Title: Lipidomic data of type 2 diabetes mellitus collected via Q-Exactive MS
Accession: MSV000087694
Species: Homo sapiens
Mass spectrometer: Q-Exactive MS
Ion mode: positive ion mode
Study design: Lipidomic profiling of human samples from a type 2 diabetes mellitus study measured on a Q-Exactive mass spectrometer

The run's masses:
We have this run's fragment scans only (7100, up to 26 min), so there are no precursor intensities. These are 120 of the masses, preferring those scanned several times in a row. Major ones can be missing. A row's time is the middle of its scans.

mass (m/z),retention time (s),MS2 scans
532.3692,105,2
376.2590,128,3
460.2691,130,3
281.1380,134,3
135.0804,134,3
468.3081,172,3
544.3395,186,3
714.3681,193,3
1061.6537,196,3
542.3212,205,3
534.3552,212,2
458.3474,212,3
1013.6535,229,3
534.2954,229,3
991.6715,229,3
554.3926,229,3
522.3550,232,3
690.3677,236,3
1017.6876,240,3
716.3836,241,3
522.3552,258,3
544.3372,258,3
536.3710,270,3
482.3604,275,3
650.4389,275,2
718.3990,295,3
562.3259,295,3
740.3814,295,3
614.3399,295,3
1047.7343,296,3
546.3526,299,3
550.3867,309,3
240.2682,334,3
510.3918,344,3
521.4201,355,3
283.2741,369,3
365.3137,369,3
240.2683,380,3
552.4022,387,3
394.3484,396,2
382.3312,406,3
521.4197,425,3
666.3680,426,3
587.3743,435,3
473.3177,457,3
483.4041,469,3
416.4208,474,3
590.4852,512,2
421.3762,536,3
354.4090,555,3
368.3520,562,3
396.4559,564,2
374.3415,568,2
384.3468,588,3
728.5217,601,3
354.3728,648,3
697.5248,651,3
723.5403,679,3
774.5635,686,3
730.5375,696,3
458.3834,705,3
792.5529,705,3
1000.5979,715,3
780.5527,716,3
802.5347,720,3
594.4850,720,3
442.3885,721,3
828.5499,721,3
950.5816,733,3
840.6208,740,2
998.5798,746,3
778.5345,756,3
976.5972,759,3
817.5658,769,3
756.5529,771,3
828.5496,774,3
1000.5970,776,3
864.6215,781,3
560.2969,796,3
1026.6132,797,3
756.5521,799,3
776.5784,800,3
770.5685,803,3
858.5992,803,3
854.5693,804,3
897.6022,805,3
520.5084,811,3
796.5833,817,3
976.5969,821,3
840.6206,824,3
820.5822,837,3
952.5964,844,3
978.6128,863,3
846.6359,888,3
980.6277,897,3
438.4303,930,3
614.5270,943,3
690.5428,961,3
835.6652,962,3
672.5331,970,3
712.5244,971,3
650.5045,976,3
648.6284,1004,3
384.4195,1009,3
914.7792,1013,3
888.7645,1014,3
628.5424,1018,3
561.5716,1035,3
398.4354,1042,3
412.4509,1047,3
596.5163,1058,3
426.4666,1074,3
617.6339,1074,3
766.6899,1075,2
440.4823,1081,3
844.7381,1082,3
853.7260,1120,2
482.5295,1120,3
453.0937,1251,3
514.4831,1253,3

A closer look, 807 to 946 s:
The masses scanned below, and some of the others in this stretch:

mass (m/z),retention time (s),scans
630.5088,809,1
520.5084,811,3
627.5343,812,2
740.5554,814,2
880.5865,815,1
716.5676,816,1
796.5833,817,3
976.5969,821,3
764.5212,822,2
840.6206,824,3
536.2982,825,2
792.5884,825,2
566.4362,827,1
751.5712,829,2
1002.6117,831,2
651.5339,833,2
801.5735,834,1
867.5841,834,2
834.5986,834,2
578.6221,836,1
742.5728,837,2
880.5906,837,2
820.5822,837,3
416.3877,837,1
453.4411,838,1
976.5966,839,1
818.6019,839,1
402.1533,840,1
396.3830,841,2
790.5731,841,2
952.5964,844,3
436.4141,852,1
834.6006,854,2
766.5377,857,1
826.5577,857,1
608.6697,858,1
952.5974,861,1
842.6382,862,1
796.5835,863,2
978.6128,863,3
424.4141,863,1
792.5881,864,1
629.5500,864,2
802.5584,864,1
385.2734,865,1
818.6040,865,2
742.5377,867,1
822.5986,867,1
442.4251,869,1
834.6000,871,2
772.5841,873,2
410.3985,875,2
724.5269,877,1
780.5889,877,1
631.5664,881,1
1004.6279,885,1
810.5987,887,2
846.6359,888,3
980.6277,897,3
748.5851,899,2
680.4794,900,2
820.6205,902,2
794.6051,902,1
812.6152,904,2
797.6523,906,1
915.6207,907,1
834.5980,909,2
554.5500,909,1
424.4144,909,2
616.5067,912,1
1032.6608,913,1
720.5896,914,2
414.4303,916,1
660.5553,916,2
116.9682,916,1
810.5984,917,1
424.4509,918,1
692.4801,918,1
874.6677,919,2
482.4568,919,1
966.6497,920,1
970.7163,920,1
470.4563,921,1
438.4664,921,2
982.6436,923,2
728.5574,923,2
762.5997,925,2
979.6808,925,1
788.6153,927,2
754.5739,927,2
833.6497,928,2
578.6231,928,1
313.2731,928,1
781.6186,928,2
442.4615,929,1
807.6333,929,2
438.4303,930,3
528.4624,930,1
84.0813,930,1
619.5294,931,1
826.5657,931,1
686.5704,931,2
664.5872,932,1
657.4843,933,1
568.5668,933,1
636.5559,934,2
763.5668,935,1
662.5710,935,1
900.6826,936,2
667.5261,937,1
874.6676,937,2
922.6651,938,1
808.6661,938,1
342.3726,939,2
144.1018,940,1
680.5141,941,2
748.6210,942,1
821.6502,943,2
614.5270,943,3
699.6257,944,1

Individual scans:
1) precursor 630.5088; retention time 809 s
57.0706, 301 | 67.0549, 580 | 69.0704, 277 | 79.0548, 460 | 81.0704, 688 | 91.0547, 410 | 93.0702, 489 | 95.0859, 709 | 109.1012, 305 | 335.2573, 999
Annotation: Ion formula C39H68NO5+; adduct and structure open. Likely class: Glycerolipids.
Fragment ions:
- 57.0706 C4H9+
- 67.0549 C5H7+
- 69.0704 C5H9+
- 79.0548 C6H7+
- 81.0704 C6H9+
- 91.0547 C7H7+
- 93.0702 C7H9+
- 95.0859 C7H11+
- 109.1012 C8H13+

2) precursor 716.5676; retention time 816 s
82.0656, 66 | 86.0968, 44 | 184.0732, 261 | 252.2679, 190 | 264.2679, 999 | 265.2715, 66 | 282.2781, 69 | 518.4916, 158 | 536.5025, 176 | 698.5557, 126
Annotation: Lipid HexCer 34:1;O3 (C40H77NO9, [M+H]+), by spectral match. Compound class: hexosylceramide.

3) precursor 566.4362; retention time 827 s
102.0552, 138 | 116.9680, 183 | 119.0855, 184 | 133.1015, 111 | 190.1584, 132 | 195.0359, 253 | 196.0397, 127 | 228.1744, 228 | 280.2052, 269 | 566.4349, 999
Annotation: Low-mass fragments fit 133.1015 C10H13+, 119.0855 C9H11+, 102.0552 C4H8NO2+. No confident formula. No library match.

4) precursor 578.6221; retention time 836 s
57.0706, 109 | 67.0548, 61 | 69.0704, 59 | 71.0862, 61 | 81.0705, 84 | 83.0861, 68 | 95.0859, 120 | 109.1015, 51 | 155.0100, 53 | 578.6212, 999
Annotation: Low-mass fragments fit 109.1015 C8H13+, 95.0859 C7H11+, 83.0861 C6H11+, 81.0705 C6H9+, 71.0862 C5H11+, 69.0704 C5H9+, 67.0548 C5H7+. No confident formula. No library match.

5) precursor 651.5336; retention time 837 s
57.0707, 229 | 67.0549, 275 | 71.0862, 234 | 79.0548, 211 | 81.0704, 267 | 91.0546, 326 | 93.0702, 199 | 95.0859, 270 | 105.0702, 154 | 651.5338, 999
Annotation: Tentative composition C43H71O4+.
Fragment ions:
- 57.0707 C4H9+
- 67.0549 C5H7+
- 71.0862 C5H11+
- 79.0548 C6H7+
- 81.0704 C6H9+
- 91.0546 C7H7+
- 93.0702 C7H9+
- 95.0859 C7H11+
- 105.0702 C8H9+
- 651.5338 C43H71O4+ (precursor)

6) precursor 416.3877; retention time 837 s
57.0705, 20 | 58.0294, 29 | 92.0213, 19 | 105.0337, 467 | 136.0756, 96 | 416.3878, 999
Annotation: C28H50NO+; most likely C28H49NO as [M+H]+. No structure assigned. Likely class: Benzene and substituted derivatives.
Ranked candidates for C28H49NO [M+H]+:
- CCCCCCCCCCCCCCCCCCCCN(C)C(=O)c1ccccc1 (in silico) (0.18)
- other (0.82)
Fragment ions:
- 57.0705 C4H9+
- 58.0294 C2H4NO+
- 105.0337 C7H5O+
- 136.0756 C8H10NO+
- 416.3878 C28H50NO+ (precursor)

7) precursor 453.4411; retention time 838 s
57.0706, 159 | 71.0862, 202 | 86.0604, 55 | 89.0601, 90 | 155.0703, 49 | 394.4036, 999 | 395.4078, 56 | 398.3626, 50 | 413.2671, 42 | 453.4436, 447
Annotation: C28H57N2O2+; most likely C28H56N2O2 as [M+H]+. No structure assigned.

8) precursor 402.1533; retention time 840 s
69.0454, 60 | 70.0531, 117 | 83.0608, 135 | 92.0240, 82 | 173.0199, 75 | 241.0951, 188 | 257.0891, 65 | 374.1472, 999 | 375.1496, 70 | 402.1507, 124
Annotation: Low-mass fragments fit 92.0240 C4H2N3+, 83.0608 C4H7N2+, 69.0454 C3H5N2+. Ranked ion formulas (unconfirmed): C15H25N5O6P+, score 0.15. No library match.

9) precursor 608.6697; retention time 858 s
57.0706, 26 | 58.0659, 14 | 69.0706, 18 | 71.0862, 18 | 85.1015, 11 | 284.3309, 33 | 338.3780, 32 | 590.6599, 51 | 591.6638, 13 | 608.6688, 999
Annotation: Ion formula C41H86NO+; adduct and structure open.
Fragment ions:
- 57.0706 C4H9+
- 58.0659 C3H8N+
- 69.0706 C5H9+
- 71.0862 C5H11+
- 85.1015 C6H13+
- 284.3309 C19H42N+
- 338.3780 C23H48N+
- 590.6599 C41H84N+ (H2O lost)
- 608.6688 C41H86NO+ (precursor)

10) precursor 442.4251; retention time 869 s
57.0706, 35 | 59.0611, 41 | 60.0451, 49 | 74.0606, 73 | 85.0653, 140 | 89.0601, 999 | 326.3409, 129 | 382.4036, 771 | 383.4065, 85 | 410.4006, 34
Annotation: Ion formula C27H56NO3+; adduct and structure open.
Fragment ions:
- 60.0451 C2H6NO+
- 74.0606 C3H8NO+
- 85.0653 C5H9O+

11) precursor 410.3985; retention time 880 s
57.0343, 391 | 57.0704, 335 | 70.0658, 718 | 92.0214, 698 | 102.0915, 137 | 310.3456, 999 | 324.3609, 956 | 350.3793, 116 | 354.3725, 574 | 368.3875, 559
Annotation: Neutral losses: C2H4O2 to 350.3793. Low-mass fragments fit 102.0915 C5H12NO+, 70.0658 C4H8N+, 57.0704 C4H9+. Commonly read as 70.0658 (proline immonium), though other structures fit. No confident formula. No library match.

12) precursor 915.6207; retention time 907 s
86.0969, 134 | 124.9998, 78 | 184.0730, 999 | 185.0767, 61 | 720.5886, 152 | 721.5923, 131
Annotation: Probably PC 44:10;O, C52H84NO9P, as [M+NH4]+.
Fragment ions:
- 86.0969 C5H12N+
- 124.9998 C2H6O4P+
- 184.0730 C5H15NO4P+

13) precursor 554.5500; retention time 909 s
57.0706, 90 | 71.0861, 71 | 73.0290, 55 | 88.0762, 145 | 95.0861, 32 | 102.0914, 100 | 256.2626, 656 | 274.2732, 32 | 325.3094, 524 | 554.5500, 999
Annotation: Low-mass fragments fit 102.0914 C5H12NO+, 88.0762 C4H10NO+, 73.0290 C3H5O2+, 71.0861 C5H11+, 57.0706 C4H9+. No confident formula. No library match.

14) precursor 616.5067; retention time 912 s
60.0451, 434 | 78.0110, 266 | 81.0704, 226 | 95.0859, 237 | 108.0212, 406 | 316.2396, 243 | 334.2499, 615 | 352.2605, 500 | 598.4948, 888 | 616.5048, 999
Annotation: Low-mass fragments fit 95.0859 C7H11+, 81.0704 C6H9+. No confident formula. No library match.

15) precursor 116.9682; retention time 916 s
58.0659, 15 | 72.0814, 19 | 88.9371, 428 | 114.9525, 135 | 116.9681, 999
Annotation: Reads as inorganic or metal-containing ion.

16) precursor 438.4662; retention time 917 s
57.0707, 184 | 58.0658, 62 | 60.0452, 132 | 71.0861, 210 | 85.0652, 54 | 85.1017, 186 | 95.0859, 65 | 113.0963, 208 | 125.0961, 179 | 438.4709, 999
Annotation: Ranked ion formulas (unconfirmed): C29H60NO+, score 0.81. The first would be C29H59NO as [M+H]+. Assuming C29H60NO+: assigned product ions: 125.0961 C8H13O+, 113.0963 C7H13O+, 95.0859 C7H11+, 85.1017 C6H13+, 85.0652 C5H9O+, 71.0861 C5H11+, 60.0452 C2H6NO+, 58.0658 C3H8N+, 57.0707 C4H9+. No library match.

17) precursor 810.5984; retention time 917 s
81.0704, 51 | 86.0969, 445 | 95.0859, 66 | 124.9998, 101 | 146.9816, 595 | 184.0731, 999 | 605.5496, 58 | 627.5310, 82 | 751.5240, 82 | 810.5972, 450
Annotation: C46H85NO8P+; most likely C46H84NO8P as [M+H]+. No structure assigned. Likely class: Glycerophospholipids.
Fragment ions:
- 81.0704 C6H9+
- 86.0969 C5H12N+
- 95.0859 C7H11+
- 124.9998 C2H6O4P+
- 184.0731 C5H15NO4P+
- 810.5972 C46H85NO8P+ (precursor)

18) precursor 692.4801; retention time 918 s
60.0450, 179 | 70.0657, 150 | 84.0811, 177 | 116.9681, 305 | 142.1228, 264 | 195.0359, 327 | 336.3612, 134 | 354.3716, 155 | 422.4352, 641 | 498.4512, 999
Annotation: Low-mass fragments fit 142.1228 C8H16NO+, 84.0811 C5H10N+, 70.0657 C4H8N+, 60.0450 C2H6NO+. Commonly read as 84.0811 (lysine or pipecolate immonium), 70.0657 (proline immonium), though other structures fit. No confident formula. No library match.

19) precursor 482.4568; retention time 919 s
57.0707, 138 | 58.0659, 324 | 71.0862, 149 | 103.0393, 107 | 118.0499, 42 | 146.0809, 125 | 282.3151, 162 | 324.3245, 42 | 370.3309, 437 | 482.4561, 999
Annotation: Low-mass fragments fit 118.0499 C4H8NO3+, 103.0393 C4H7O3+, 71.0862 C5H11+. No confident formula. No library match.

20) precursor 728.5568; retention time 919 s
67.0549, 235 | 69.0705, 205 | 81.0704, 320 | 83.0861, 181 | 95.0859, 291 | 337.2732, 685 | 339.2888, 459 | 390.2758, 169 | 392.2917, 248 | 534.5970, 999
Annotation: C41H79NO7P+; most likely C41H78NO7P as [M+H]+. No structure assigned. Likely class: Glycerophospholipids.
Fragment ions:
- 67.0549 C5H7+
- 69.0705 C5H9+
- 81.0704 C6H9+
- 83.0861 C6H11+
- 95.0859 C7H11+
- 534.5970 C37H76N+

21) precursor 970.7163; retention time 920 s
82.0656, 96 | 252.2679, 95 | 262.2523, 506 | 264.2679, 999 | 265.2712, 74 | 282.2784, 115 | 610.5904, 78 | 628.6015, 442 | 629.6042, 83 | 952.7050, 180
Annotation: Ion formula C54H100NO13+; adduct and structure open.

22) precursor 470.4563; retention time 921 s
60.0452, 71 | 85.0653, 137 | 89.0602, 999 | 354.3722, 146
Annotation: Tentative composition C29H60NO3+.
Fragment ions:
- 60.0452 C2H6NO+
- 85.0653 C5H9O+

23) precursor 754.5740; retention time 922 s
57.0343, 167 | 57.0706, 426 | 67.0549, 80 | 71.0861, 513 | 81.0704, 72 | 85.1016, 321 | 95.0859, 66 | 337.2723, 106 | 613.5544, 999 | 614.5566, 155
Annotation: Tentative composition C43H81NO7P+. Likely class: Glycerophospholipids.
Fragment ions:
- 57.0343 C3H5O+
- 57.0706 C4H9+
- 67.0549 C5H7+
- 71.0861 C5H11+
- 81.0704 C6H9+
- 85.1016 C6H13+
- 95.0859 C7H11+

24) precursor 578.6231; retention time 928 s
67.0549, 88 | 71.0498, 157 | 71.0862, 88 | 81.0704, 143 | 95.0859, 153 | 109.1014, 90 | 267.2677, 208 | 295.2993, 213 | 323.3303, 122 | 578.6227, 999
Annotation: Low-mass fragments fit 109.1014 C8H13+, 95.0859 C7H11+, 81.0704 C6H9+, 71.0862 C5H11+, 71.0498 C4H7O+, 67.0549 C5H7+. No confident formula. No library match.

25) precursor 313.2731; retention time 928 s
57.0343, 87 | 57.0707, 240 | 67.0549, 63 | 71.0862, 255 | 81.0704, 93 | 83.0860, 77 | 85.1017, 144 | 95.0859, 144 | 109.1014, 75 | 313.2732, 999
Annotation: Probably MG 16:0, C19H38O4, as [M+H-H2O]+.
Fragment ions:
- 57.0343 C3H5O+
- 57.0707 C4H9+
- 67.0549 C5H7+
- 71.0862 C5H11+
- 81.0704 C6H9+
- 83.0860 C6H11+
- 85.1017 C6H13+
- 95.0859 C7H11+
- 109.1014 C8H13+
- 313.2732 C19H37O3+ (precursor)

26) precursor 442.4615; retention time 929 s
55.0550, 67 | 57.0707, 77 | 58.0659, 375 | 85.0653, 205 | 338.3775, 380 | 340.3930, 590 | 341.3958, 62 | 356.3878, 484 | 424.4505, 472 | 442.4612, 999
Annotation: Ion formula C28H60NO2+; adduct and structure open.

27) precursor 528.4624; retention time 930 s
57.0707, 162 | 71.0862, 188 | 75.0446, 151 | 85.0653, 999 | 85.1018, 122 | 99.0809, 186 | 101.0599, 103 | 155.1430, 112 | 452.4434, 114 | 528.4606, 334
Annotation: Tentative composition C31H62NO5+.
Fragment ions:
- 57.0707 C4H9+
- 71.0862 C5H11+
- 75.0446 C3H7O2+
- 85.0653 C5H9O+
- 85.1018 C6H13+
- 99.0809 C6H11O+
- 101.0599 C5H9O2+
- 155.1430 C10H19O+
- 528.4606 C31H62NO5+ (precursor)

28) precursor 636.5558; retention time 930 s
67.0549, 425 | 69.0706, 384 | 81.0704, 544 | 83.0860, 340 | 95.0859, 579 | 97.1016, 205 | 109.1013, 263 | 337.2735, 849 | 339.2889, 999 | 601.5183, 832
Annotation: Fragments are those of a diacylglycerol. Mass fits DG 18:1_18:2, C39H70O5, as [M+NH4]+. Chain lengths come from the fragments; sn-positions and double-bond positions are open.
Fragment ions:
- 67.0549 C5H7+
- 69.0706 C5H9+
- 81.0704 C6H9+
- 83.0860 C6H11+
- 95.0859 C7H11+
- 97.1016 C7H13+
- 109.1013 C8H13+
- 337.2735 C21H37O3+

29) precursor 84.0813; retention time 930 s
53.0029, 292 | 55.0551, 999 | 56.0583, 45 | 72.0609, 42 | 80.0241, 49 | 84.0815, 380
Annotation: Tentative composition C5H10N+.
Fragment ions:
- 55.0551 C4H7+ (CH3N lost)
- 84.0815 C5H10N+ (precursor)

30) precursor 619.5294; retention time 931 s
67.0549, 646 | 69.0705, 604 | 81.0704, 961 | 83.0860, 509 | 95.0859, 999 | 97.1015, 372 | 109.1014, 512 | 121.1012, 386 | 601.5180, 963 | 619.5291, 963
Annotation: Appears at about the same time as scan 28, and together they fit one molecule, C39H70O5, as [M+NH4]+ there and [M+H]+ here. So this ion is probably C39H71O5+.
Fragment ions:
- 67.0549 C5H7+
- 69.0705 C5H9+
- 81.0704 C6H9+
- 83.0860 C6H11+
- 95.0859 C7H11+
- 97.1015 C7H13+
- 109.1014 C8H13+
- 121.1012 C9H13+
- 619.5291 C39H71O5+ (precursor)

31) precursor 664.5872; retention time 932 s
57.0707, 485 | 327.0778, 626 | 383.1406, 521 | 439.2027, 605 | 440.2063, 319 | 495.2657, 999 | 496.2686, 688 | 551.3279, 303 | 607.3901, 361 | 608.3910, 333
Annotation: No confident formula. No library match.

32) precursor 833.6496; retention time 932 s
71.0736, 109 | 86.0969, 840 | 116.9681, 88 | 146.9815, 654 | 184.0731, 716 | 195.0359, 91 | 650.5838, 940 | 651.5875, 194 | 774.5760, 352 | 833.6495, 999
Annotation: Ion formula C47H91N2NaO6P+; adduct and structure open. Likely class: Sphingolipids.
Fragment ions:
- 86.0969 C5H12N+
- 146.9815 C2H5NaO4P+
- 833.6495 C47H91N2NaO6P+ (precursor)

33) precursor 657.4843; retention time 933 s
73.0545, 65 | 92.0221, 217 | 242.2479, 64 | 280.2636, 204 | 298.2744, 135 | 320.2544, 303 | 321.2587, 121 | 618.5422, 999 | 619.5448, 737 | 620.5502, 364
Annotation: Comes out with scan 28, and the two masses fit one molecule, C39H70O5, as [M+NH4]+ there and [M+K]+ here. The ion is then C39H70KO5+.

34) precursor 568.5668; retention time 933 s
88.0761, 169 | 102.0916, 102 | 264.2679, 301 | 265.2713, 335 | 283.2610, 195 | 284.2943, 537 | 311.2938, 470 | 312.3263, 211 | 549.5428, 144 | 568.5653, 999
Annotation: Tentative composition C36H74NO3+. A better scan would help confirm this.

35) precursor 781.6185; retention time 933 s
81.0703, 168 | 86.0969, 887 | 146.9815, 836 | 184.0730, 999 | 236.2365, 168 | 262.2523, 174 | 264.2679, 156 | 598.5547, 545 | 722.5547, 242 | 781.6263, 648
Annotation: Low-mass fragments fit 86.0969 C5H12N+, 81.0703 C6H9+. No confident formula. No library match.

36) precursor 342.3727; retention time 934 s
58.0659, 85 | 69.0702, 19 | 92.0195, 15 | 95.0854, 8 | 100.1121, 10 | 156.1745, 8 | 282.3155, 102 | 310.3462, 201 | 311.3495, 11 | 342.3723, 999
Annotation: Ion formula C22H48NO+; adduct and structure open.

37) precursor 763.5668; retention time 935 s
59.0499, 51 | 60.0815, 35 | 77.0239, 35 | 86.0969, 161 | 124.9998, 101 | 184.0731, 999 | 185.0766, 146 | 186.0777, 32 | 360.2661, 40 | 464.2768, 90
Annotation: Tentative composition C41H81NO9P+. The selected precursor is its M+1 isotope peak.

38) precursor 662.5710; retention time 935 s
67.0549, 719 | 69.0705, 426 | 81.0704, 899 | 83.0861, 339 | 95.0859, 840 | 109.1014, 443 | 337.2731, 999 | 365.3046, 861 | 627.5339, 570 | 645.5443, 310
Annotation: Level 3: DG 18:2_20:2 | C41H72O5 | [M+NH4]+. Double-bond positions are not determined.
Fragment ions:
- 67.0549 C5H7+
- 69.0705 C5H9+
- 81.0704 C6H9+
- 83.0861 C6H11+
- 95.0859 C7H11+
- 109.1014 C8H13+

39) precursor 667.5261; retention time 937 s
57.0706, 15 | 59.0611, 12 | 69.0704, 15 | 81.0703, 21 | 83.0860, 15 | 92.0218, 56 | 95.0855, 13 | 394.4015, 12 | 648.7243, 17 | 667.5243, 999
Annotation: Appears at about the same time as scan 38, and the two masses fit one molecule, C41H72O5, as [M+NH4]+ there and [M+Na]+ here. From this scan alone: Low-mass fragments fit 95.0855 C7H11+, 83.0860 C6H11+, 81.0703 C6H9+, 69.0704 C5H9+, 59.0611 C2H7N2+. No confident formula. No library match.

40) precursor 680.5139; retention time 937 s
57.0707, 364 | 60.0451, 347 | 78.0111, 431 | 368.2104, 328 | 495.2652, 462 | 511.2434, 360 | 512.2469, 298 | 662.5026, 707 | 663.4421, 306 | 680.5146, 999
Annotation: Low-mass fragments fit 60.0451 C2H6NO+. No confident formula. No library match.

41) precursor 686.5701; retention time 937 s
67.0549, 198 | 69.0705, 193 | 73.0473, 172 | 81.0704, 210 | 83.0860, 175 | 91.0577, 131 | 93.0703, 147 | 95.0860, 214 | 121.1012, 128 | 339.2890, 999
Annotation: Ion formula C43H76NO5+; adduct and structure open. Likely class: Glycerolipids.
Fragment ions:
- 67.0549 C5H7+
- 69.0705 C5H9+
- 81.0704 C6H9+
- 83.0860 C6H11+
- 93.0703 C7H9+
- 95.0860 C7H11+
- 121.1012 C9H13+

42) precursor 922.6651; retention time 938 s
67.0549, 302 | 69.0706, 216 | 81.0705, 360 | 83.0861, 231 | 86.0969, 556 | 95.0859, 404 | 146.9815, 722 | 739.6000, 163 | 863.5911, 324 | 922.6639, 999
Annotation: Ion formula C54H94NNaO7P+; adduct and structure open. Another ion of the same compound would help confirm this.
Fragment ions:
- 67.0549 C5H7+
- 69.0706 C5H9+
- 81.0705 C6H9+
- 83.0861 C6H11+
- 86.0969 C5H12N+
- 95.0859 C7H11+
- 146.9815 C2H5NaO4P+
- 922.6639 C54H94NNaO7P+ (precursor)

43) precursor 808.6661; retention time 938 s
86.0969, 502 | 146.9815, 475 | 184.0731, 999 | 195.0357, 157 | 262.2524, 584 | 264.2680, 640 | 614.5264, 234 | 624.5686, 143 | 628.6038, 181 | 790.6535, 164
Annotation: Fragments are those of a hexosylceramide. Mass fits HexCer 42:3;O2, C48H89NO8, as [M+H]+.
Fragment ions:
- 614.5264 C40H70O4+•
- 628.6038 C42H78NO2+

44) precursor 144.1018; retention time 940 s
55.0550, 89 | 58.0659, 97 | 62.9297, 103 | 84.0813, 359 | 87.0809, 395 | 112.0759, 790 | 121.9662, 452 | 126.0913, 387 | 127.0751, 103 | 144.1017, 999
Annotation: Ion formula C7H14NO2+; adduct and structure open.
Fragment ions:
- 55.0550 C4H7+ (C3H7NO2 lost)
- 58.0659 C3H8N+ (C4H6O2 lost)
- 84.0813 C5H10N+ (C2H4O2 lost)
- 87.0809 C5H11O+ (C2H3NO lost)
- 112.0759 C6H10NO+ (CH4O lost)
- 126.0913 C7H12NO+ (H2O lost)
- 127.0751 C7H11O2+ (NH3 lost)
- 144.1017 C7H14NO2+ (precursor)

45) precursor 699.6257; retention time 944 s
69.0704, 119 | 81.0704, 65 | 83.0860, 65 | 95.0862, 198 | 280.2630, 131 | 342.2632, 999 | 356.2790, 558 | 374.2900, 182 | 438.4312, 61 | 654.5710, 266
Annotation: Neutral losses: C2H7N to 654.5710. Low-mass fragments fit 95.0862 C7H11+, 83.0860 C6H11+, 81.0704 C6H9+, 69.0704 C5H9+. No confident formula. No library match.

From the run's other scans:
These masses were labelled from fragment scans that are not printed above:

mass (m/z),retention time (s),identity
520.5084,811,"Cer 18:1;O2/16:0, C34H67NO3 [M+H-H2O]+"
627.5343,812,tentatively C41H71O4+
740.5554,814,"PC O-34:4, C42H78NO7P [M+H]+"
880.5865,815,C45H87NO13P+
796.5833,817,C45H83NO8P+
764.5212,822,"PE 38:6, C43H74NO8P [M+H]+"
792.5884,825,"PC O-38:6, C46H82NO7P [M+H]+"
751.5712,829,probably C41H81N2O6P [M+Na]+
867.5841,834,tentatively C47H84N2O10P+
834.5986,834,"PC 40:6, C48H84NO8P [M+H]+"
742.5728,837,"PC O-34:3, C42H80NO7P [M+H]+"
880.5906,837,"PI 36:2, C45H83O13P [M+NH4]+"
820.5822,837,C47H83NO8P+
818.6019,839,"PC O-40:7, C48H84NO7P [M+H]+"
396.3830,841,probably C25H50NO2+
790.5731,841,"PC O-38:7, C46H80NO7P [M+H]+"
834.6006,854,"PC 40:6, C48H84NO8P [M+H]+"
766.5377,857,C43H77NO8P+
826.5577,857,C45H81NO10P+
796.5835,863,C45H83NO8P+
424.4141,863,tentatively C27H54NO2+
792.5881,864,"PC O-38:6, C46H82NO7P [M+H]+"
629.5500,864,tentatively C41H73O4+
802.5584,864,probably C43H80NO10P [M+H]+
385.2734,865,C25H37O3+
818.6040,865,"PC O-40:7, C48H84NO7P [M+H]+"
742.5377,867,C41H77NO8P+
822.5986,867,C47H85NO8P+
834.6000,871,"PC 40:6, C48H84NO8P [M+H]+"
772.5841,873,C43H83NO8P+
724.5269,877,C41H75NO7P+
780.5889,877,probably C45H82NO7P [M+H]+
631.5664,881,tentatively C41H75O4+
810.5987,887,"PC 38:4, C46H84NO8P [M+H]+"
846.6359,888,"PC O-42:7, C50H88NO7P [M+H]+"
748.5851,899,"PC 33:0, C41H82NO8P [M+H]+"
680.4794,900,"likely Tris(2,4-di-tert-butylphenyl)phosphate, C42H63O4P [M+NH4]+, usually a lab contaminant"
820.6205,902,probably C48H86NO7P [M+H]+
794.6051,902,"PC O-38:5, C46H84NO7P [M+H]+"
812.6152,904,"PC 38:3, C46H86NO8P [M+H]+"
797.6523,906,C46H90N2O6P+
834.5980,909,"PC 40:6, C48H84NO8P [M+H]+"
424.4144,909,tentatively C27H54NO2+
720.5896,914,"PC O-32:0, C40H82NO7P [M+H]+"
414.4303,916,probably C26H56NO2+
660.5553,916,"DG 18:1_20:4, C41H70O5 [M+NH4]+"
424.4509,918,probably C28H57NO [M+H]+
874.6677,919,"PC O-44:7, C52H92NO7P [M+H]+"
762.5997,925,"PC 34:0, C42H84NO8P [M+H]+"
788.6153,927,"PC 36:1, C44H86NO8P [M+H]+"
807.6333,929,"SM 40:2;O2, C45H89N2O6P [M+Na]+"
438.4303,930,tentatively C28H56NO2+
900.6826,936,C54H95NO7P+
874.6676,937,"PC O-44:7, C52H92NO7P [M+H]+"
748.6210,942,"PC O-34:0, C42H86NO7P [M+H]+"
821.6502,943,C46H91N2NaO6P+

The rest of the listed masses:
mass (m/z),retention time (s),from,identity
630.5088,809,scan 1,C39H68NO5+
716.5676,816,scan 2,"putatively HexCer 34:1;O3, C40H77NO9 [M+H]+"
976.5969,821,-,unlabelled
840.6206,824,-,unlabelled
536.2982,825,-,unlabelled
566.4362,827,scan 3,unlabelled
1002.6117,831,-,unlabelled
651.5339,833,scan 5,tentatively C43H71O4+
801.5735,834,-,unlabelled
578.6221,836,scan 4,unlabelled
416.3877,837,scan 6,probably C28H49NO [M+H]+
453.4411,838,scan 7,probably C28H56N2O2 [M+H]+
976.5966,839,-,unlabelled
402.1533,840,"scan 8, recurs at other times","unlabelled (perhaps background, or a peak's tail)"
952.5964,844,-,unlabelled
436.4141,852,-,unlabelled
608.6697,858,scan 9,C41H86NO+
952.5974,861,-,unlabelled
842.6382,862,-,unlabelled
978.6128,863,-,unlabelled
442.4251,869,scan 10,C27H56NO3+
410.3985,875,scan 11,unlabelled
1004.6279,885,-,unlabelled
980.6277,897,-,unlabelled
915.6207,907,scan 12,"likely PC 44:10;O, C52H84NO9P [M+NH4]+"
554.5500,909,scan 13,unlabelled
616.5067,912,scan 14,unlabelled
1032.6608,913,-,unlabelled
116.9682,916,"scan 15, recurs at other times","probably an inorganic or metal-containing ion (perhaps background, or a peak's tail)"
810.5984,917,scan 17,probably C46H84NO8P [M+H]+
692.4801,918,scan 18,unlabelled
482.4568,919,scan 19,unlabelled
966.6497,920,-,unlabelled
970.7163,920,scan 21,probably C54H100NO13+
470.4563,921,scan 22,tentatively C29H60NO3+
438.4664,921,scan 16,unlabelled
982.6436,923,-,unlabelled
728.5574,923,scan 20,probably C41H78NO7P [M+H]+
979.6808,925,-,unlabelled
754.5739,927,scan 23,tentatively C43H81NO7P+
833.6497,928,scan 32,C47H91N2NaO6P+
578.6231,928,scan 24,unlabelled
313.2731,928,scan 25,"likely MG 16:0, C19H38O4 [M+H-H2O]+"
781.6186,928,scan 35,unlabelled
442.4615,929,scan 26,probably C28H60NO2+
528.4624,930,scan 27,tentatively C31H62NO5+
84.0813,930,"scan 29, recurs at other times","tentatively C5H10N+ (perhaps background, or a peak's tail)"
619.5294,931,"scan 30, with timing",probably [M+H]+ of the molecule that gives 636.5559 (DG 18:1_18:2)
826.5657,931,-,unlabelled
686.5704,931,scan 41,C43H76NO5+
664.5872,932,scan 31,unlabelled
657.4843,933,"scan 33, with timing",probably [M+K]+ of the molecule that gives 636.5559 (DG 18:1_18:2)
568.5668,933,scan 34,tentatively C36H74NO3+
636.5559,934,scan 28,"DG 18:1_18:2, C39H70O5 [M+NH4]+"
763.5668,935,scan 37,perhaps an isotope peak of C41H81NO9P+
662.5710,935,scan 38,"DG 18:2_20:2, C41H72O5 [M+NH4]+"
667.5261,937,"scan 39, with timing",probably [M+Na]+ of the molecule that gives 662.5710 (DG 18:2_20:2)
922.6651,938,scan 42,probably C54H94NNaO7P+
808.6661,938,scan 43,"HexCer 42:3;O2, C48H89NO8 [M+H]+"
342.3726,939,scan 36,probably C22H48NO+
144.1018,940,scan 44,C7H14NO2+
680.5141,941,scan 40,unlabelled
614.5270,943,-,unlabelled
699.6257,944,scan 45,unlabelled

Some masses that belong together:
- At 934 s, 3 masses probably come from one molecule, DG 18:1_18:2 (C39H70O5): 636.5559 [M+NH4]+, 619.5294 [M+H]+ and 657.4843 [M+K]+.
- At 935 s, 2 masses probably come from one molecule, DG 18:2_20:2 (C41H72O5): 662.5710 [M+NH4]+ and 667.5261 [M+Na]+.